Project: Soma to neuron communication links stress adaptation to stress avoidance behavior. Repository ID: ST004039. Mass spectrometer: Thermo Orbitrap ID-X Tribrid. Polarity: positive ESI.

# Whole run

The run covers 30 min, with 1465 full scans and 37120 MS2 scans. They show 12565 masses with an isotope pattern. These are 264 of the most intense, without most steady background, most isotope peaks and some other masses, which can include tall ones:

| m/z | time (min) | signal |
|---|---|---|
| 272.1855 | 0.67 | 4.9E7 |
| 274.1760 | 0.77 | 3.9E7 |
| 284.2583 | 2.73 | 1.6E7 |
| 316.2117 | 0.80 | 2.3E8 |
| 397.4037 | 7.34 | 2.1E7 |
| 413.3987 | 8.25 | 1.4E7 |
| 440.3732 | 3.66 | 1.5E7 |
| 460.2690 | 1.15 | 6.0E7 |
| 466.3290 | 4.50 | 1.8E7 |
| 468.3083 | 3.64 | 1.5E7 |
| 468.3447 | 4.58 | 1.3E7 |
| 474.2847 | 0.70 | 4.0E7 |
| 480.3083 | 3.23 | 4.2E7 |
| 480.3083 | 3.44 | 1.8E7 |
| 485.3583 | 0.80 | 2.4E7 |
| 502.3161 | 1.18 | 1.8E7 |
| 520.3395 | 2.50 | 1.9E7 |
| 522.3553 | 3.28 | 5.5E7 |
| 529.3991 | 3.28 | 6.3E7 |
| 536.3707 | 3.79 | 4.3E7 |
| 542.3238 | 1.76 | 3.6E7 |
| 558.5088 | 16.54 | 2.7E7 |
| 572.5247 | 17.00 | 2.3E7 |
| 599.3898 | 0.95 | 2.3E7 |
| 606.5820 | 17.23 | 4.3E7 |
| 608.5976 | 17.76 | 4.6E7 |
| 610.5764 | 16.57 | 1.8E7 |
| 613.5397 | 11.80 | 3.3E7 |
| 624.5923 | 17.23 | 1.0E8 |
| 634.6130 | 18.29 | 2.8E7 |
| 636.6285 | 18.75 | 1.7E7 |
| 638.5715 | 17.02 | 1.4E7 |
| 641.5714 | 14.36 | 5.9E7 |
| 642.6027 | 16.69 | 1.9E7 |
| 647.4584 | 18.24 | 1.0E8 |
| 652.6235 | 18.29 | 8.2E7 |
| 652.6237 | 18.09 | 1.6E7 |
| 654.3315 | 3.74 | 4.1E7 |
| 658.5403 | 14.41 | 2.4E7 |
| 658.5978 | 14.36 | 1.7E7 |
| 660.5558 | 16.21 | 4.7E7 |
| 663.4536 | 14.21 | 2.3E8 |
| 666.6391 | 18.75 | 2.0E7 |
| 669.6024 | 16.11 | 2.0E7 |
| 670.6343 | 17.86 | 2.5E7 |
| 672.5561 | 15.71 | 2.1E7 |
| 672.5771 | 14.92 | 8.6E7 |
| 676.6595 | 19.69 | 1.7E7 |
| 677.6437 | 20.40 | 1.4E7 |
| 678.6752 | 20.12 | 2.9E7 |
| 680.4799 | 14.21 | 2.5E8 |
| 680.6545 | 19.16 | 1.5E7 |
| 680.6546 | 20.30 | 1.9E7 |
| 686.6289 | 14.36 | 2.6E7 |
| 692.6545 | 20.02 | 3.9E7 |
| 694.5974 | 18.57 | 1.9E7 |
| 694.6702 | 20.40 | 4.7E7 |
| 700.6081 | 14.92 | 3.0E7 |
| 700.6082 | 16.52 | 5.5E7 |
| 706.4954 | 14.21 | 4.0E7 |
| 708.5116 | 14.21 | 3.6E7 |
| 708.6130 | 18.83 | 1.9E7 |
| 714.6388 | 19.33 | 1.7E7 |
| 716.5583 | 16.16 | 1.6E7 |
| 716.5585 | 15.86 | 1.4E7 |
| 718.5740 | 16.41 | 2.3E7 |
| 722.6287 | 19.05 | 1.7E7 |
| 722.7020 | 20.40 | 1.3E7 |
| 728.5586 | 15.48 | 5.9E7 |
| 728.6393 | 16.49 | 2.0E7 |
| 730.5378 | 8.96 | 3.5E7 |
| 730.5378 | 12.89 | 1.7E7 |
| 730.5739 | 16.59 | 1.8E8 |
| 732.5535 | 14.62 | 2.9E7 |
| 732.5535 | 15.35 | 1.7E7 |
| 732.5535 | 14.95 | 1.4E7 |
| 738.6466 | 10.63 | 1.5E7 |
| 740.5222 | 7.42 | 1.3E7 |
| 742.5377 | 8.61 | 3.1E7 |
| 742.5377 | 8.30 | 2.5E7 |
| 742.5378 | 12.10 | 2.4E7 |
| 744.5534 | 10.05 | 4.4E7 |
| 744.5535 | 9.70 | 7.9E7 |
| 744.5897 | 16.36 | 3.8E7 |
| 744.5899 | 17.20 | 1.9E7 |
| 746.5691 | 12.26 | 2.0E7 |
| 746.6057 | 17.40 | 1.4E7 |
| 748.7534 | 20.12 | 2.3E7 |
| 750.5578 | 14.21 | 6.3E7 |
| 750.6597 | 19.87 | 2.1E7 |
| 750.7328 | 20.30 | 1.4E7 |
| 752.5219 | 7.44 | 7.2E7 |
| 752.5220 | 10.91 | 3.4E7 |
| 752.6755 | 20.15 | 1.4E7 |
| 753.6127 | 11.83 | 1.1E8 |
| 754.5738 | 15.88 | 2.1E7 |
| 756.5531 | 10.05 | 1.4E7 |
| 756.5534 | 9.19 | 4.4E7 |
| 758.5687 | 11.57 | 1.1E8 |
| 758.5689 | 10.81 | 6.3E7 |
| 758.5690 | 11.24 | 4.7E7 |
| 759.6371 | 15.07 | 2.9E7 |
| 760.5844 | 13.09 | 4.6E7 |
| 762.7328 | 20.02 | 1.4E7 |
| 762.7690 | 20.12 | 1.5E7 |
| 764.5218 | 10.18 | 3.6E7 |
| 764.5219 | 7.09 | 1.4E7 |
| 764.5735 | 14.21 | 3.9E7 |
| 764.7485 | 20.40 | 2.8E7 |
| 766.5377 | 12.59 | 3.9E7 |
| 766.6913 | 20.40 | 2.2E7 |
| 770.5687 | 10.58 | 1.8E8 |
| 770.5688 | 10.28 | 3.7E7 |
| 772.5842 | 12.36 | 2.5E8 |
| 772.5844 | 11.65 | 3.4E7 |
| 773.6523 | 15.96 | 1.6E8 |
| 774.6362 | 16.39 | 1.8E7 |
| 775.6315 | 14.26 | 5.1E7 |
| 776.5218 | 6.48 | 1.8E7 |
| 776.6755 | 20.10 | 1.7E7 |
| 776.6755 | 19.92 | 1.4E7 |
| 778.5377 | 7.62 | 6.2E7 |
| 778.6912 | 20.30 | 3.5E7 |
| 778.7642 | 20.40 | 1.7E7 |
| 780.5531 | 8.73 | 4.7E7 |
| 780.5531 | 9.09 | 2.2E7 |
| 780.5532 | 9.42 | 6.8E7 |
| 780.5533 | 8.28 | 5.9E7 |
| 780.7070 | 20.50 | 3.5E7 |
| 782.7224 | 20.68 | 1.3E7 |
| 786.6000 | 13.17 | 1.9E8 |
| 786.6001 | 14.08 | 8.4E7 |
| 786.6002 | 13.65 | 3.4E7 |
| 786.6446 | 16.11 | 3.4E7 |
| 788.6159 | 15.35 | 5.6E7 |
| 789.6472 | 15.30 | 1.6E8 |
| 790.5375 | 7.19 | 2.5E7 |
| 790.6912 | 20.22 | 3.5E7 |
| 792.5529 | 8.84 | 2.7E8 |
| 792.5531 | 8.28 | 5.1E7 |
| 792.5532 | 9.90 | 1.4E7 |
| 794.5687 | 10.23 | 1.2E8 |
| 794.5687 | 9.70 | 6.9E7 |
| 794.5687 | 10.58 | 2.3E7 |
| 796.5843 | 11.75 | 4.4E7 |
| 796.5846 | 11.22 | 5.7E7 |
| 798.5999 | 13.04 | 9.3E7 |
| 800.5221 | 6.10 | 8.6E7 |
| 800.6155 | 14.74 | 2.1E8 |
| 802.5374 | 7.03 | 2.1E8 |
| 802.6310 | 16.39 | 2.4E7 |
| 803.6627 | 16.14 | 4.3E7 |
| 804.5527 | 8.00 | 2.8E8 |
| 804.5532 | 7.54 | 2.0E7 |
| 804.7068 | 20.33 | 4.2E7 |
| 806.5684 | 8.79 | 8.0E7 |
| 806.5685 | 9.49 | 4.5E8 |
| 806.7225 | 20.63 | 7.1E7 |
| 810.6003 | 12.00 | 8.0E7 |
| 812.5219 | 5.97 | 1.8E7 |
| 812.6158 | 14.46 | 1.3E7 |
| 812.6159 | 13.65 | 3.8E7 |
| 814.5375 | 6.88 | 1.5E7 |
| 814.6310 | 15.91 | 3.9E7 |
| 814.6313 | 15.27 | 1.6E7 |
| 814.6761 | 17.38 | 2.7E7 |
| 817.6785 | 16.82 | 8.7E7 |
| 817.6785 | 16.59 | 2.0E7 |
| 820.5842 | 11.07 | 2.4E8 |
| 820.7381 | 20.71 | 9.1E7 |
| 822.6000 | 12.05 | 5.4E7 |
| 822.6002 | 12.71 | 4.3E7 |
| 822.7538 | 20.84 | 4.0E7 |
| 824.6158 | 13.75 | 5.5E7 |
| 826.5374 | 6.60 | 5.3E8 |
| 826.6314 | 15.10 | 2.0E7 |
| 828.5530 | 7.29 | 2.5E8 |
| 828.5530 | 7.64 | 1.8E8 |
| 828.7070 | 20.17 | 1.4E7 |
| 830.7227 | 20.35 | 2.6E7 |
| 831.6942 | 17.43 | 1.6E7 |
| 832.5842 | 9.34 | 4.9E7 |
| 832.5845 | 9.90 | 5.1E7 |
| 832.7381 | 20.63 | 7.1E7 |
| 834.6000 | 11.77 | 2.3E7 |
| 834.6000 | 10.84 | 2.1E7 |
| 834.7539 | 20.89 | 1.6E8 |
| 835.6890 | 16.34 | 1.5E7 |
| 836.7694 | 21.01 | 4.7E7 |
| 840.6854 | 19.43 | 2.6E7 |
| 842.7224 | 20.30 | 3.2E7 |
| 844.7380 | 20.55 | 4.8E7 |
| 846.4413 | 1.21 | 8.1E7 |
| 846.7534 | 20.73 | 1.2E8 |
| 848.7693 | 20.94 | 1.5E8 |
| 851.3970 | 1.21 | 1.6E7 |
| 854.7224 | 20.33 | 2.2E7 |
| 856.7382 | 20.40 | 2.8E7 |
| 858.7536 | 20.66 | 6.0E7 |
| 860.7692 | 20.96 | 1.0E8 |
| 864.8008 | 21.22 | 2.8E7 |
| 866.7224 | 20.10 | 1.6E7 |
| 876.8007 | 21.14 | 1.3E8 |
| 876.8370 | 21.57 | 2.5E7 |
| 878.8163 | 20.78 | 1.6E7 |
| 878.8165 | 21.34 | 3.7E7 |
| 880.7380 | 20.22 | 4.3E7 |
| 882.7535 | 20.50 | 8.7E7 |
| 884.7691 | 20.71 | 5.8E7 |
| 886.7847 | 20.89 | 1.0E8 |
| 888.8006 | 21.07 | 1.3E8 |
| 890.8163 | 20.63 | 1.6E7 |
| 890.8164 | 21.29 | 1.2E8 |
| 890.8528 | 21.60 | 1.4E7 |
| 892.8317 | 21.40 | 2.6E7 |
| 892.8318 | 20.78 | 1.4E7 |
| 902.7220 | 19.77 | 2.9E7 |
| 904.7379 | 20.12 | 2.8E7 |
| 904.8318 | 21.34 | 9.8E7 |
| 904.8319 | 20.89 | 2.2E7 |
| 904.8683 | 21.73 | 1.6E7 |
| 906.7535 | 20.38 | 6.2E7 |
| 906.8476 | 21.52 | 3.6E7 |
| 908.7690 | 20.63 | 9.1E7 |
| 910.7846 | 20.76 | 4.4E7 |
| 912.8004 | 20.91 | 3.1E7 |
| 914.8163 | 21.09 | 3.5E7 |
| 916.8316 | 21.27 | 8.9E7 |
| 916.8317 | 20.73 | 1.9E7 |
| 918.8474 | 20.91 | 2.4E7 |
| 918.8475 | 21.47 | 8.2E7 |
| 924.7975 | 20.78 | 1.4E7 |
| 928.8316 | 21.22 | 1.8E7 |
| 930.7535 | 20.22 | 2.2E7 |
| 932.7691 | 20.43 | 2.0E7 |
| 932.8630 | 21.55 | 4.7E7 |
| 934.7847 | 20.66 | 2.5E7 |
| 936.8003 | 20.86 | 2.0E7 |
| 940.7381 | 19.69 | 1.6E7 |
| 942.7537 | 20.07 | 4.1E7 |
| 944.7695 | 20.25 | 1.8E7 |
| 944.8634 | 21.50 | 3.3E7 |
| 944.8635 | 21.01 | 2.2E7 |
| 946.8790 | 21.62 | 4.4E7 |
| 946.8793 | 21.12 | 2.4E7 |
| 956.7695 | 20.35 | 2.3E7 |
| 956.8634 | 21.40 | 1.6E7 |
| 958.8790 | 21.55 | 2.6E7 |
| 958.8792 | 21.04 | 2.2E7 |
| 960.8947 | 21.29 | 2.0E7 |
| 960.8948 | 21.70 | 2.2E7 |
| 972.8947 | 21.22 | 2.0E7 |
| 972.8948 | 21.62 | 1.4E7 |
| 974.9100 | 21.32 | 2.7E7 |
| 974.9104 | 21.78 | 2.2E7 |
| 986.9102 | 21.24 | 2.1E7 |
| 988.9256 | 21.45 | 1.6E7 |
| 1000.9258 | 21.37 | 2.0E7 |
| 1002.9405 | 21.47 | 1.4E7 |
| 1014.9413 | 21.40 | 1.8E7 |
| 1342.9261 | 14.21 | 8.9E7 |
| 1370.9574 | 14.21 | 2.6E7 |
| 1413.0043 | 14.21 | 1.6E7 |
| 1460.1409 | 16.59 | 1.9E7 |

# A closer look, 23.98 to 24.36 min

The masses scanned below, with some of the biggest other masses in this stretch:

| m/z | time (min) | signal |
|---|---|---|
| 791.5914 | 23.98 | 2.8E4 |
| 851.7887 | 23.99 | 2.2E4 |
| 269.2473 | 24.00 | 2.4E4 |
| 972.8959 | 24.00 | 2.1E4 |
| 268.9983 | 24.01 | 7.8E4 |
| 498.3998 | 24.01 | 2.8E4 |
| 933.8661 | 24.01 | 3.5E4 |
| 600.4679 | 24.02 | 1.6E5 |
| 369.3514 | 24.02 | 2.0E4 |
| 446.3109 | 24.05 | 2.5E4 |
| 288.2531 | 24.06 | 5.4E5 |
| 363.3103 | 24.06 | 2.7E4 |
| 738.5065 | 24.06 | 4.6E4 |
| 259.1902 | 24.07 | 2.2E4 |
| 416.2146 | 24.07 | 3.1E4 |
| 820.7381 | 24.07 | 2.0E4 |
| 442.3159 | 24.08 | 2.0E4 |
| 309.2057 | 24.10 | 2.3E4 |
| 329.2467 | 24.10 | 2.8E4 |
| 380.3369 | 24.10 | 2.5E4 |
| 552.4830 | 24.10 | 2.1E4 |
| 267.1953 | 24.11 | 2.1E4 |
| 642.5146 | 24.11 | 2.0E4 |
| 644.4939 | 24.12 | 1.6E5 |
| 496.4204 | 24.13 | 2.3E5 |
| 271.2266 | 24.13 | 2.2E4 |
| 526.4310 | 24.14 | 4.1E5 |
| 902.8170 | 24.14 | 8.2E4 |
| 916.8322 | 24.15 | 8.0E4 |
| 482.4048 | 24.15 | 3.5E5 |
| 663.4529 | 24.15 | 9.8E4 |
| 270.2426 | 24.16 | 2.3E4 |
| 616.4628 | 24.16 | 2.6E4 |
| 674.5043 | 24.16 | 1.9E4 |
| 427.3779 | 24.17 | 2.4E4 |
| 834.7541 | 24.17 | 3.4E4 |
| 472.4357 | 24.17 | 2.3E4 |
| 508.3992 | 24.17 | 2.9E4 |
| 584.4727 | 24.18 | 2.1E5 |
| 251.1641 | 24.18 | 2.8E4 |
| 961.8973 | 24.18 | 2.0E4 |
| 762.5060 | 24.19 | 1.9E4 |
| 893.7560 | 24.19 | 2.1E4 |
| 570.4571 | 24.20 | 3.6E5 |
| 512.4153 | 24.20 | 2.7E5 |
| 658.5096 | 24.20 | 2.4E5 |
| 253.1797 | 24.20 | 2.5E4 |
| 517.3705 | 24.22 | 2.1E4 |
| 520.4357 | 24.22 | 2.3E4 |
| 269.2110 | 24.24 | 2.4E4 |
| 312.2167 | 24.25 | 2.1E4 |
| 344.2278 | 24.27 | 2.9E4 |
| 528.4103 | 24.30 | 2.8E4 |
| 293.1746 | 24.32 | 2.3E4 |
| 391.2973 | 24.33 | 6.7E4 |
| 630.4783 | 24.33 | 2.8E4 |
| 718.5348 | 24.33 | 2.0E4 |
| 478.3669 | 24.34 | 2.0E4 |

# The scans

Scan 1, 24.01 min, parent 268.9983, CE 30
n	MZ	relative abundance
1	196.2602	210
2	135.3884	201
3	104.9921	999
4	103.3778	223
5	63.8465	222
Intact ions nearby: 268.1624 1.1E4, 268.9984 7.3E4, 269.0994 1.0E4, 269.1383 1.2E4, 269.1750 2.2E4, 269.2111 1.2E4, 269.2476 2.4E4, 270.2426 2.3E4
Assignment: Likely salt cluster ion: C6H9O6Na4+. A better scan would help confirm this. (p = 0.95) The spectrum may be mixed.

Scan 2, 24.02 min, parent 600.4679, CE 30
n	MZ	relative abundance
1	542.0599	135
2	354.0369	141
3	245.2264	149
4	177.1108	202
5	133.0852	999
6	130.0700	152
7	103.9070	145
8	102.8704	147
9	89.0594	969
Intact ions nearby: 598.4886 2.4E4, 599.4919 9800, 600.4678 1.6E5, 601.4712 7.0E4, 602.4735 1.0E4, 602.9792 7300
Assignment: [M+NH4]+ of C30H62O10; probably Polidocanol, CCCCCCCCCCCCOCCOCCOCCOCCOCCOCCOCCOCCOCCO or a near isomer. (p = 0.79).
Annotated peaks: m/z 89.0594 C4H9O2+ | m/z 133.0852 C6H13O3+ | m/z 177.1108 C8H17O4+ | m/z 245.2264 C18H29+

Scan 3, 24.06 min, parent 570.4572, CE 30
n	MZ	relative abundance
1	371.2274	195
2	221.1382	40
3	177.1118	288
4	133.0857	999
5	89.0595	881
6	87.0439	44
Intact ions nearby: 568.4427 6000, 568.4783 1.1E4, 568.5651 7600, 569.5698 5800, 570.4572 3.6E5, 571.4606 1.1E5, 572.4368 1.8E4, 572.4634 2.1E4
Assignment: C29H64NO9+; most likely C29H60O9 as [M+NH4]+. No structure assigned. (p = 0.96). Likely class: Organooxygen compounds.
Structure candidates for C29H60O9 [M+NH4]+, most likely first: CCCCCCCCCCCC(C)OCCOCCOCCOCCOCCOCCOCCOCCO, p=26% | CCCCCCCCCCCCCOCCOCCOCCOCCOCCOCCOCCOCCO, p=14% | CCCCCCCCCCC(CC)OCCOCCOCCOCCOCCOCCOCCOCCO (in silico), p=4% | CCCCCCC(CCCCCC)OCCOCCOCCOCCOCCOCCOCCOCCO (in silico), p=3% | not listed, p=53%
Annotated peaks: m/z 87.0439 C4H7O2+ | m/z 89.0595 C4H9O2+ | m/z 133.0857 C6H13O3+ | m/z 177.1118 C8H17O4+ | m/z 221.1382 C10H21O5+ | m/z 371.2274 C16H35O9+

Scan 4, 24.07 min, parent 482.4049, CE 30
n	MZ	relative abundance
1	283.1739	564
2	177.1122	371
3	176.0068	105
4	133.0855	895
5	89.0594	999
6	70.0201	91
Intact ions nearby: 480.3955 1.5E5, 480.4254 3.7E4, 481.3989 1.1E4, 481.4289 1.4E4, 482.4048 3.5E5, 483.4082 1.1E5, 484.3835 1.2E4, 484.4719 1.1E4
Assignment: C25H56NO7+; most likely C25H52O7 as [M+NH4]+. No structure assigned. (p = 0.93). Likely class: Organooxygen compounds.
Structure candidates for C25H52O7 [M+NH4]+, most likely first: CCCCCCCCCCCCCOCCOCCOCCOCCOCCOCCO, p=28% | CCCCCCCCCCCC(C)OCCOCCOCCOCCOCCOCCO (in silico), p=6% | not listed, p=66%
Annotated peaks: m/z 283.1739 C12H27O7+

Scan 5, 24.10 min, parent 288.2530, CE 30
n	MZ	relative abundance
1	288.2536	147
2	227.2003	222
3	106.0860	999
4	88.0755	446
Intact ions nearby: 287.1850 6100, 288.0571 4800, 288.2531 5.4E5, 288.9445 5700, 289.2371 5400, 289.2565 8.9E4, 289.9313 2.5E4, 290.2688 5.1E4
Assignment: C16H33NO3, seen as [M+H]+. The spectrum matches Lauryl diethanolamide, CCCCCCCCCCCC(=O)N(CCO)CCO (MSI level 2). Chain, branch and double-bond positions are not determined.
Annotated peaks: m/z 88.0755 C4H10NO+ | m/z 106.0860 C4H12NO2+ | m/z 227.2003 C14H27O2+ loss of C2H7NO | m/z 288.2536 C16H34NO3+ (precursor)

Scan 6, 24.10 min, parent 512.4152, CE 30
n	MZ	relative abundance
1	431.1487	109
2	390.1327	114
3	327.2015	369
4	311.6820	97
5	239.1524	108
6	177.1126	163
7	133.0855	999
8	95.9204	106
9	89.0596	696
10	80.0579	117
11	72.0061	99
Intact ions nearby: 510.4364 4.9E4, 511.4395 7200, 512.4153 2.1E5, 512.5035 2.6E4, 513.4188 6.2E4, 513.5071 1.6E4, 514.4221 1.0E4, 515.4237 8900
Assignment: C26H58NO8+; most likely C26H54O8 as [M+NH4]+. No structure assigned. (p = 0.93). Likely class: Organooxygen compounds.
Annotated peaks: m/z 89.0596 C4H9O2+ | m/z 133.0855 C6H13O3+ | m/z 177.1126 C8H17O4+ | m/z 327.2015 C14H31O8+

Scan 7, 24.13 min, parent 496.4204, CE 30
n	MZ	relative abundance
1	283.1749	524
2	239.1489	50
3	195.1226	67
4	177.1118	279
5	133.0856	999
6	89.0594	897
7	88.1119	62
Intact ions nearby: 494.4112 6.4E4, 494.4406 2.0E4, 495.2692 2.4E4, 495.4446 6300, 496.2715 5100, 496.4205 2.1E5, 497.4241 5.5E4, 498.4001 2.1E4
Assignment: C26H58NO7+; most likely C26H54O7 as [M+NH4]+. No structure assigned. (p = 0.91).
Annotated peaks: m/z 195.1226 C8H19O5+ | m/z 239.1489 C10H23O6+ | m/z 283.1749 C12H27O7+

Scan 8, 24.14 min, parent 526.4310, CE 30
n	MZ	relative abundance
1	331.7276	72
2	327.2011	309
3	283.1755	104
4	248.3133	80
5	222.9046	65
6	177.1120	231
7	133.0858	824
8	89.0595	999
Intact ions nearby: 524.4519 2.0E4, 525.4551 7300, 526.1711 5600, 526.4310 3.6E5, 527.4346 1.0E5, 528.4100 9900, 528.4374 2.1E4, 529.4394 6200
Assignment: C27H60NO8+; most likely C27H56O8 as [M+NH4]+. No structure assigned. (p = 0.98).
Structure candidates for C27H56O8 [M+NH4]+, most likely first: CCCCCCCCCCCCCOCCOCCOCCOCCOCCOCCOCCO, p=19% | CCCCCCCCCCCC(C)OCCOCCOCCOCCOCCOCCOCCO (in silico), p=10% | not listed, p=71%
Annotated peaks: m/z 327.2011 C14H31O8+

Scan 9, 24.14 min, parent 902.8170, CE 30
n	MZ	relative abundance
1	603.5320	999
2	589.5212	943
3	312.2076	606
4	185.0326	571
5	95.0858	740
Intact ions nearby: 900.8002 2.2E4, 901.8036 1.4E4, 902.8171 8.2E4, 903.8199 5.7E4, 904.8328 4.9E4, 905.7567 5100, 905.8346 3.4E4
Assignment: triacylglycerol; TG 54:3; C57H104O6; [M+NH4]+.
Annotated peaks: m/z 95.0858 C7H11+ | m/z 312.2076 C21H28O2+• | m/z 603.5320 C39H71O4+

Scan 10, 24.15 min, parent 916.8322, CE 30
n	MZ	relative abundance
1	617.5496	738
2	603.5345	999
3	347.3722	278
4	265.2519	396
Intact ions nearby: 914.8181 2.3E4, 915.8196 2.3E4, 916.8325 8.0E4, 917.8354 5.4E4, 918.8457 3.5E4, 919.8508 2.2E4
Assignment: C58H110NO6+; most likely C58H106O6 as [M+NH4]+. No structure assigned. (p = 0.97). Likely class: Glycerolipids.
Annotated peaks: m/z 265.2519 C18H33O+ | m/z 603.5345 C39H71O4+ | m/z 617.5496 C40H73O4+

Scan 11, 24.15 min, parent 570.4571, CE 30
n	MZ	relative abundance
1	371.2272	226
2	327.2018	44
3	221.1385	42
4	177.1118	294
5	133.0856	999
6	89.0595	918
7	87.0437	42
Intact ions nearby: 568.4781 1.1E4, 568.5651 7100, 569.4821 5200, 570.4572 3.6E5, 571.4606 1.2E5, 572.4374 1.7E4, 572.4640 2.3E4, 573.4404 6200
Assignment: C29H64NO9+; most likely C29H60O9 as [M+NH4]+. No structure assigned. (p = 0.96).
Structure candidates for C29H60O9 [M+NH4]+, most likely first: CCCCCCCCCCCC(C)OCCOCCOCCOCCOCCOCCOCCOCCO, p=26% | CCCCCCCCCCCCCOCCOCCOCCOCCOCCOCCOCCOCCO, p=14% | CCCCCCCCCCC(CC)OCCOCCOCCOCCOCCOCCOCCOCCO (in silico), p=4% | CCCCCCC(CCCCCC)OCCOCCOCCOCCOCCOCCOCCOCCO (in silico), p=3% | not listed, p=53%
Annotated peaks: m/z 87.0437 C4H7O2+ | m/z 89.0595 C4H9O2+ | m/z 133.0856 C6H13O3+ | m/z 177.1118 C8H17O4+ | m/z 221.1385 C10H21O5+ | m/z 371.2272 C16H35O9+

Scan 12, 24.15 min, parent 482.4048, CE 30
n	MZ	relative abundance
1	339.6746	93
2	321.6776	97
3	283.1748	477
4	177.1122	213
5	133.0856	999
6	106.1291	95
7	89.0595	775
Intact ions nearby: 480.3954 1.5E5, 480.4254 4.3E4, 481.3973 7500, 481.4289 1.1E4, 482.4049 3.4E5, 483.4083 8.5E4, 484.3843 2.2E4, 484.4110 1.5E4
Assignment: C25H56NO7+; most likely C25H52O7 as [M+NH4]+. No structure assigned. (p = 0.92). Likely class: Organooxygen compounds.
Structure candidates for C25H52O7 [M+NH4]+, most likely first: CCCCCCCCCCCCCOCCOCCOCCOCCOCCOCCO, p=28% | CCCCCCCCCCCC(C)OCCOCCOCCOCCOCCOCCO (in silico), p=6% | not listed, p=66%
Annotated peaks: m/z 283.1748 C12H27O7+

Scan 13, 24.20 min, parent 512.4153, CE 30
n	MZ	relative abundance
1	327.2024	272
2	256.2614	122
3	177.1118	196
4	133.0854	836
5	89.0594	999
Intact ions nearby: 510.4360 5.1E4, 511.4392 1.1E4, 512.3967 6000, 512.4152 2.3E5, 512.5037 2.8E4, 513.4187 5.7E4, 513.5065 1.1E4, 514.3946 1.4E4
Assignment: C26H58NO8+; most likely C26H54O8 as [M+NH4]+. No structure assigned. (p = 0.96). Likely class: Organooxygen compounds.
Annotated peaks: m/z 89.0594 C4H9O2+ | m/z 133.0854 C6H13O3+ | m/z 177.1118 C8H17O4+

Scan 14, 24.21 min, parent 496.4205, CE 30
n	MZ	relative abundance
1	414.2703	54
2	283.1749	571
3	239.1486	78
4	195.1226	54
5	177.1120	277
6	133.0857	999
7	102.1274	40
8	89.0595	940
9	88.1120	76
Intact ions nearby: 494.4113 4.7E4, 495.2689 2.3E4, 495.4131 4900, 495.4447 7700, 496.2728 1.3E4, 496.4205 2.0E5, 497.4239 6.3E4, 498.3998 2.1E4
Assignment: C26H58NO7+; most likely C26H54O7 as [M+NH4]+. No structure assigned. (p = 0.91). Likely class: Organooxygen compounds.
Annotated peaks: m/z 195.1226 C8H19O5+ | m/z 239.1486 C10H23O6+ | m/z 283.1749 C12H27O7+

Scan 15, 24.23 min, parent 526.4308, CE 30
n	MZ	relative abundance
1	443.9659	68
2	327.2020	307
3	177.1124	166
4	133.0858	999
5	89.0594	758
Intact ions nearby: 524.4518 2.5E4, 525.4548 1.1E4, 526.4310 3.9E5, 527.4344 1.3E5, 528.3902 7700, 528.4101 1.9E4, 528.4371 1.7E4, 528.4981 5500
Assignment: C27H60NO8+; most likely C27H56O8 as [M+NH4]+. No structure assigned. (p = 0.98).
Structure candidates for C27H56O8 [M+NH4]+, most likely first: CCCCCCCCCCCCCOCCOCCOCCOCCOCCOCCOCCO, p=19% | CCCCCCCCCCCC(C)OCCOCCOCCOCCOCCOCCOCCO (in silico), p=10% | not listed, p=71%

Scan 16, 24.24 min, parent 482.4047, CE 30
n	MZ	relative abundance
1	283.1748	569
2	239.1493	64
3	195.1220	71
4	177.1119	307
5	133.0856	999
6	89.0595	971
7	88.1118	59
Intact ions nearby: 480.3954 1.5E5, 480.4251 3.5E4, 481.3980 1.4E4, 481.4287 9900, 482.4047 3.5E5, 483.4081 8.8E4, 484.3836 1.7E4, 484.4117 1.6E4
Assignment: C25H56NO7+; most likely C25H52O7 as [M+NH4]+. No structure assigned. (p = 0.93).
Structure candidates for C25H52O7 [M+NH4]+, most likely first: CCCCCCCCCCCCCOCCOCCOCCOCCOCCOCCO, p=28% | CCCCCCCCCCCC(C)OCCOCCOCCOCCOCCOCCO (in silico), p=6% | not listed, p=66%
Annotated peaks: m/z 195.1220 C8H19O5+ | m/z 239.1493 C10H23O6+ | m/z 283.1748 C12H27O7+

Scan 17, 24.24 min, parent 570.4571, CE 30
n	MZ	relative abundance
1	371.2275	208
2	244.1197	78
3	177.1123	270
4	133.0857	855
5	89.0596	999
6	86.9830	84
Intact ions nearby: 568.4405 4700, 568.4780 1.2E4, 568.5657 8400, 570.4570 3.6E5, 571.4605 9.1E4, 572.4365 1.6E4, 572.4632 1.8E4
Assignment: C29H64NO9+; most likely C29H60O9 as [M+NH4]+. No structure assigned. (p = 0.95). Likely class: Organooxygen compounds.
Structure candidates for C29H60O9 [M+NH4]+, most likely first: CCCCCCCCCCCC(C)OCCOCCOCCOCCOCCOCCOCCOCCO, p=26% | CCCCCCCCCCCCCOCCOCCOCCOCCOCCOCCOCCOCCO, p=14% | CCCCCCCCCCC(CC)OCCOCCOCCOCCOCCOCCOCCOCCO (in silico), p=4% | CCCCCCC(CCCCCC)OCCOCCOCCOCCOCCOCCOCCOCCO (in silico), p=3% | not listed, p=53%
Annotated peaks: m/z 89.0596 C4H9O2+ | m/z 133.0857 C6H13O3+ | m/z 177.1123 C8H17O4+ | m/z 371.2275 C16H35O9+

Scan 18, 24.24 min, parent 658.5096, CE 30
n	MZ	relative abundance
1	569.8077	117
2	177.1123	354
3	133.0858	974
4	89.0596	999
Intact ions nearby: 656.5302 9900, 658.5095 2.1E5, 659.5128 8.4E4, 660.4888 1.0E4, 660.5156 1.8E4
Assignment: C33H72NO11+; most likely C33H68O11 as [M+NH4]+. No structure assigned. (p = 0.94).
Annotated peaks: m/z 89.0596 C4H9O2+ | m/z 133.0858 C6H13O3+ | m/z 177.1123 C8H17O4+

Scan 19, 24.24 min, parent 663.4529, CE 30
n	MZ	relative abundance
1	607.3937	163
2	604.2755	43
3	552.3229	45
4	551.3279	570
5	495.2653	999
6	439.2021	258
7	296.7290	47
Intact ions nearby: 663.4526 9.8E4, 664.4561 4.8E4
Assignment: [M+H]+ of C42H63O4P, probably Tris(2,4-di-tert-butylphenyl)phosphate, CC(C)(C)c1ccc(OP(=O)(Oc2ccc(C(C)(C)C)cc2C(C)(C)C)Oc2ccc(C(C)(C)C)cc2C(C)(C)C)c(C(C)(C)C)c1. (p = 0.80).
Structure candidates for C42H63O4P [M+H]+, most likely first: Tris(2,4-di-tert-butylphenyl)phosphate, CC(C)(C)c1ccc(OP(=O)(Oc2ccc(C(C)(C)C)cc2C(C)(C)C)Oc2ccc(C(C)(C)C)cc2C(C)(C)C)c(C(C)(C)C)c1, p=80% | tris(3,5-ditert-butylphenyl) phosphate, CC(C)(C)c1cc(OP(=O)(Oc2cc(C(C)(C)C)cc(C(C)(C)C)c2)Oc2cc(C(C)(C)C)cc(C(C)(C)C)c2)cc(C(C)(C)C)c1, p=4% | not listed, p=16%
Annotated peaks: m/z 439.2021 C26H32O4P+ | m/z 495.2653 C30H40O4P+ | m/z 551.3279 C34H48O4P+

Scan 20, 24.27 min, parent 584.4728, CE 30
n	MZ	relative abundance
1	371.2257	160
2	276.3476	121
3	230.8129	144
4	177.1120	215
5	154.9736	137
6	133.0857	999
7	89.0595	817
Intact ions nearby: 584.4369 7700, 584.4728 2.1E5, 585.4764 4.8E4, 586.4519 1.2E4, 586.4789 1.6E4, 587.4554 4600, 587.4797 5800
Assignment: [M+NH4]+ of C30H62O9; a weak lead is CCCCCCCCCCCCCCOCCOCCOCCOCCOCCOCCOCCOCCO or something close to it. (p = 0.60).
Annotated peaks: m/z 89.0595 C4H9O2+ | m/z 133.0857 C6H13O3+ | m/z 177.1120 C8H17O4+ | m/z 371.2257 C16H35O9+

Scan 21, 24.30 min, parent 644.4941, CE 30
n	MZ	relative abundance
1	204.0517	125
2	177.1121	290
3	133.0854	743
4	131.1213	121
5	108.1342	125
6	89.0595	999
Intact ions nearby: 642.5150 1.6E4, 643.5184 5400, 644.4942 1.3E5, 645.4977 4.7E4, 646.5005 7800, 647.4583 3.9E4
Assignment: C32H70NO11+; most likely C32H66O11 as [M+NH4]+. No structure assigned. (p = 0.86). Likely class: Organooxygen compounds.
Structure candidates for C32H66O11 [M+NH4]+, most likely first: CCCCCCCCCCCCOCCOCCOCCOCCOCCOCCOCCOCCOCCOCCO, p=37% | CC(C)CC(C)CC(CC(C)C)OCCOCCOCCOCCOCCOCCOCCOCCOCCOCCO, p=6% | CCCCCCCCCCC(C)OCCOCCOCCOCCOCCOCCOCCOCCOCCOCCO (in silico), p=4% | not listed, p=53%
Annotated peaks: m/z 89.0595 C4H9O2+ | m/z 133.0854 C6H13O3+ | m/z 177.1121 C8H17O4+

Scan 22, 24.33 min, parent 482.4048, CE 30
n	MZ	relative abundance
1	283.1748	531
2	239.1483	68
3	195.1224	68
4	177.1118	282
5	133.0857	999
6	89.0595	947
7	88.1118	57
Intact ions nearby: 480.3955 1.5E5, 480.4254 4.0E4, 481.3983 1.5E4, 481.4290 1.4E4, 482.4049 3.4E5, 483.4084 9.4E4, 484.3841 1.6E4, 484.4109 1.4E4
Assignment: C25H56NO7+; most likely C25H52O7 as [M+NH4]+. No structure assigned. (p = 0.89). Likely class: Organooxygen compounds.
Structure candidates for C25H52O7 [M+NH4]+, most likely first: CCCCCCCCCCCCCOCCOCCOCCOCCOCCOCCO, p=27% | CCCCCCCCCCCC(C)OCCOCCOCCOCCOCCOCCO (in silico), p=8% | not listed, p=65%
Annotated peaks: m/z 195.1224 C8H19O5+ | m/z 239.1483 C10H23O6+ | m/z 283.1748 C12H27O7+

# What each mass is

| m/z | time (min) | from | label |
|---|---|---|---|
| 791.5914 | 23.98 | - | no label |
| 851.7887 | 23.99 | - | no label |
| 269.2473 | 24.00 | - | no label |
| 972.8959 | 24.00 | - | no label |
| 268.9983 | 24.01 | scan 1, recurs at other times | probably a salt cluster ion (perhaps background, or a peak's tail) |
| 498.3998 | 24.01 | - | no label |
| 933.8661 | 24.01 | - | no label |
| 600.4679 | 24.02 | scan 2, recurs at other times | likely Polidocanol or an isomer, C30H62O10 [M+NH4]+, usually a lab contaminant (perhaps background, or a peak's tail) |
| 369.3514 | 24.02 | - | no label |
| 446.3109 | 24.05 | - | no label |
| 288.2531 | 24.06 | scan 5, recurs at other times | putatively Lauryl diethanolamide or an isomer, C16H33NO3 [M+H]+, usually a lab contaminant (perhaps background, or a peak's tail) |
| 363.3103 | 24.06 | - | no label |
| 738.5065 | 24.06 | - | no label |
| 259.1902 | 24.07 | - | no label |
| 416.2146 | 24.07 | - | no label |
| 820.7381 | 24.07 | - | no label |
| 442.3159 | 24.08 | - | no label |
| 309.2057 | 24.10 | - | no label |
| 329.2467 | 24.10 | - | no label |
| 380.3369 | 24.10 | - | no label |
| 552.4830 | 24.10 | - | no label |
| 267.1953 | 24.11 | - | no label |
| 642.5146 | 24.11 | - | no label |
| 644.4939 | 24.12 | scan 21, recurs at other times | probably C32H66O11 [M+NH4]+ (perhaps background, or a peak's tail) |
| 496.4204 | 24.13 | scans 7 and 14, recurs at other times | probably C26H54O7 [M+NH4]+ (perhaps background, or a peak's tail) |
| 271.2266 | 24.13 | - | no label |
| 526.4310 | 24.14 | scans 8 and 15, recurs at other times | probably C27H56O8 [M+NH4]+ (perhaps background, or a peak's tail) |
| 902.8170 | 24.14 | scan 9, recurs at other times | TG 54:3, C57H104O6 [M+NH4]+ (perhaps background, or a peak's tail) |
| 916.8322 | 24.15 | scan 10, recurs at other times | probably C58H106O6 [M+NH4]+ (perhaps background, or a peak's tail) |
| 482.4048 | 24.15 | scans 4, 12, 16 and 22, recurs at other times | probably C25H52O7 [M+NH4]+ (perhaps background, or a peak's tail) |
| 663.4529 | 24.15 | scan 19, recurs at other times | likely Tris(2,4-di-tert-butylphenyl)phosphate, C42H63O4P [M+H]+, usually a lab contaminant (perhaps background, or a peak's tail) |
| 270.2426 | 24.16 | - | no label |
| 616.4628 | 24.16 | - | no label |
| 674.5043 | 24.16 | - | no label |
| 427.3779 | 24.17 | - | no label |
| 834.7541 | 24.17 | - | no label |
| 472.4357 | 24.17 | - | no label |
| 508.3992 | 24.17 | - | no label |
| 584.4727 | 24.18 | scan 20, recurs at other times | tentatively CCCCCCCCCCCCCCOCCOCCOCCOCCOCCOCCOCCOCCO or an isomer, C30H62O9 [M+NH4]+, usually a lab contaminant (perhaps background, or a peak's tail) |
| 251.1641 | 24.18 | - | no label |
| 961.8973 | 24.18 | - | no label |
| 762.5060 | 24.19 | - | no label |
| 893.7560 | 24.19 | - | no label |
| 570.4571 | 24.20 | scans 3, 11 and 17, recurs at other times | probably C29H60O9 [M+NH4]+ (perhaps background, or a peak's tail) |
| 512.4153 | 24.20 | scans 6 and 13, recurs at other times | probably C26H54O8 [M+NH4]+ (perhaps background, or a peak's tail) |
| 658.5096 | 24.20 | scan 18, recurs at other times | probably C33H68O11 [M+NH4]+ (perhaps background, or a peak's tail) |
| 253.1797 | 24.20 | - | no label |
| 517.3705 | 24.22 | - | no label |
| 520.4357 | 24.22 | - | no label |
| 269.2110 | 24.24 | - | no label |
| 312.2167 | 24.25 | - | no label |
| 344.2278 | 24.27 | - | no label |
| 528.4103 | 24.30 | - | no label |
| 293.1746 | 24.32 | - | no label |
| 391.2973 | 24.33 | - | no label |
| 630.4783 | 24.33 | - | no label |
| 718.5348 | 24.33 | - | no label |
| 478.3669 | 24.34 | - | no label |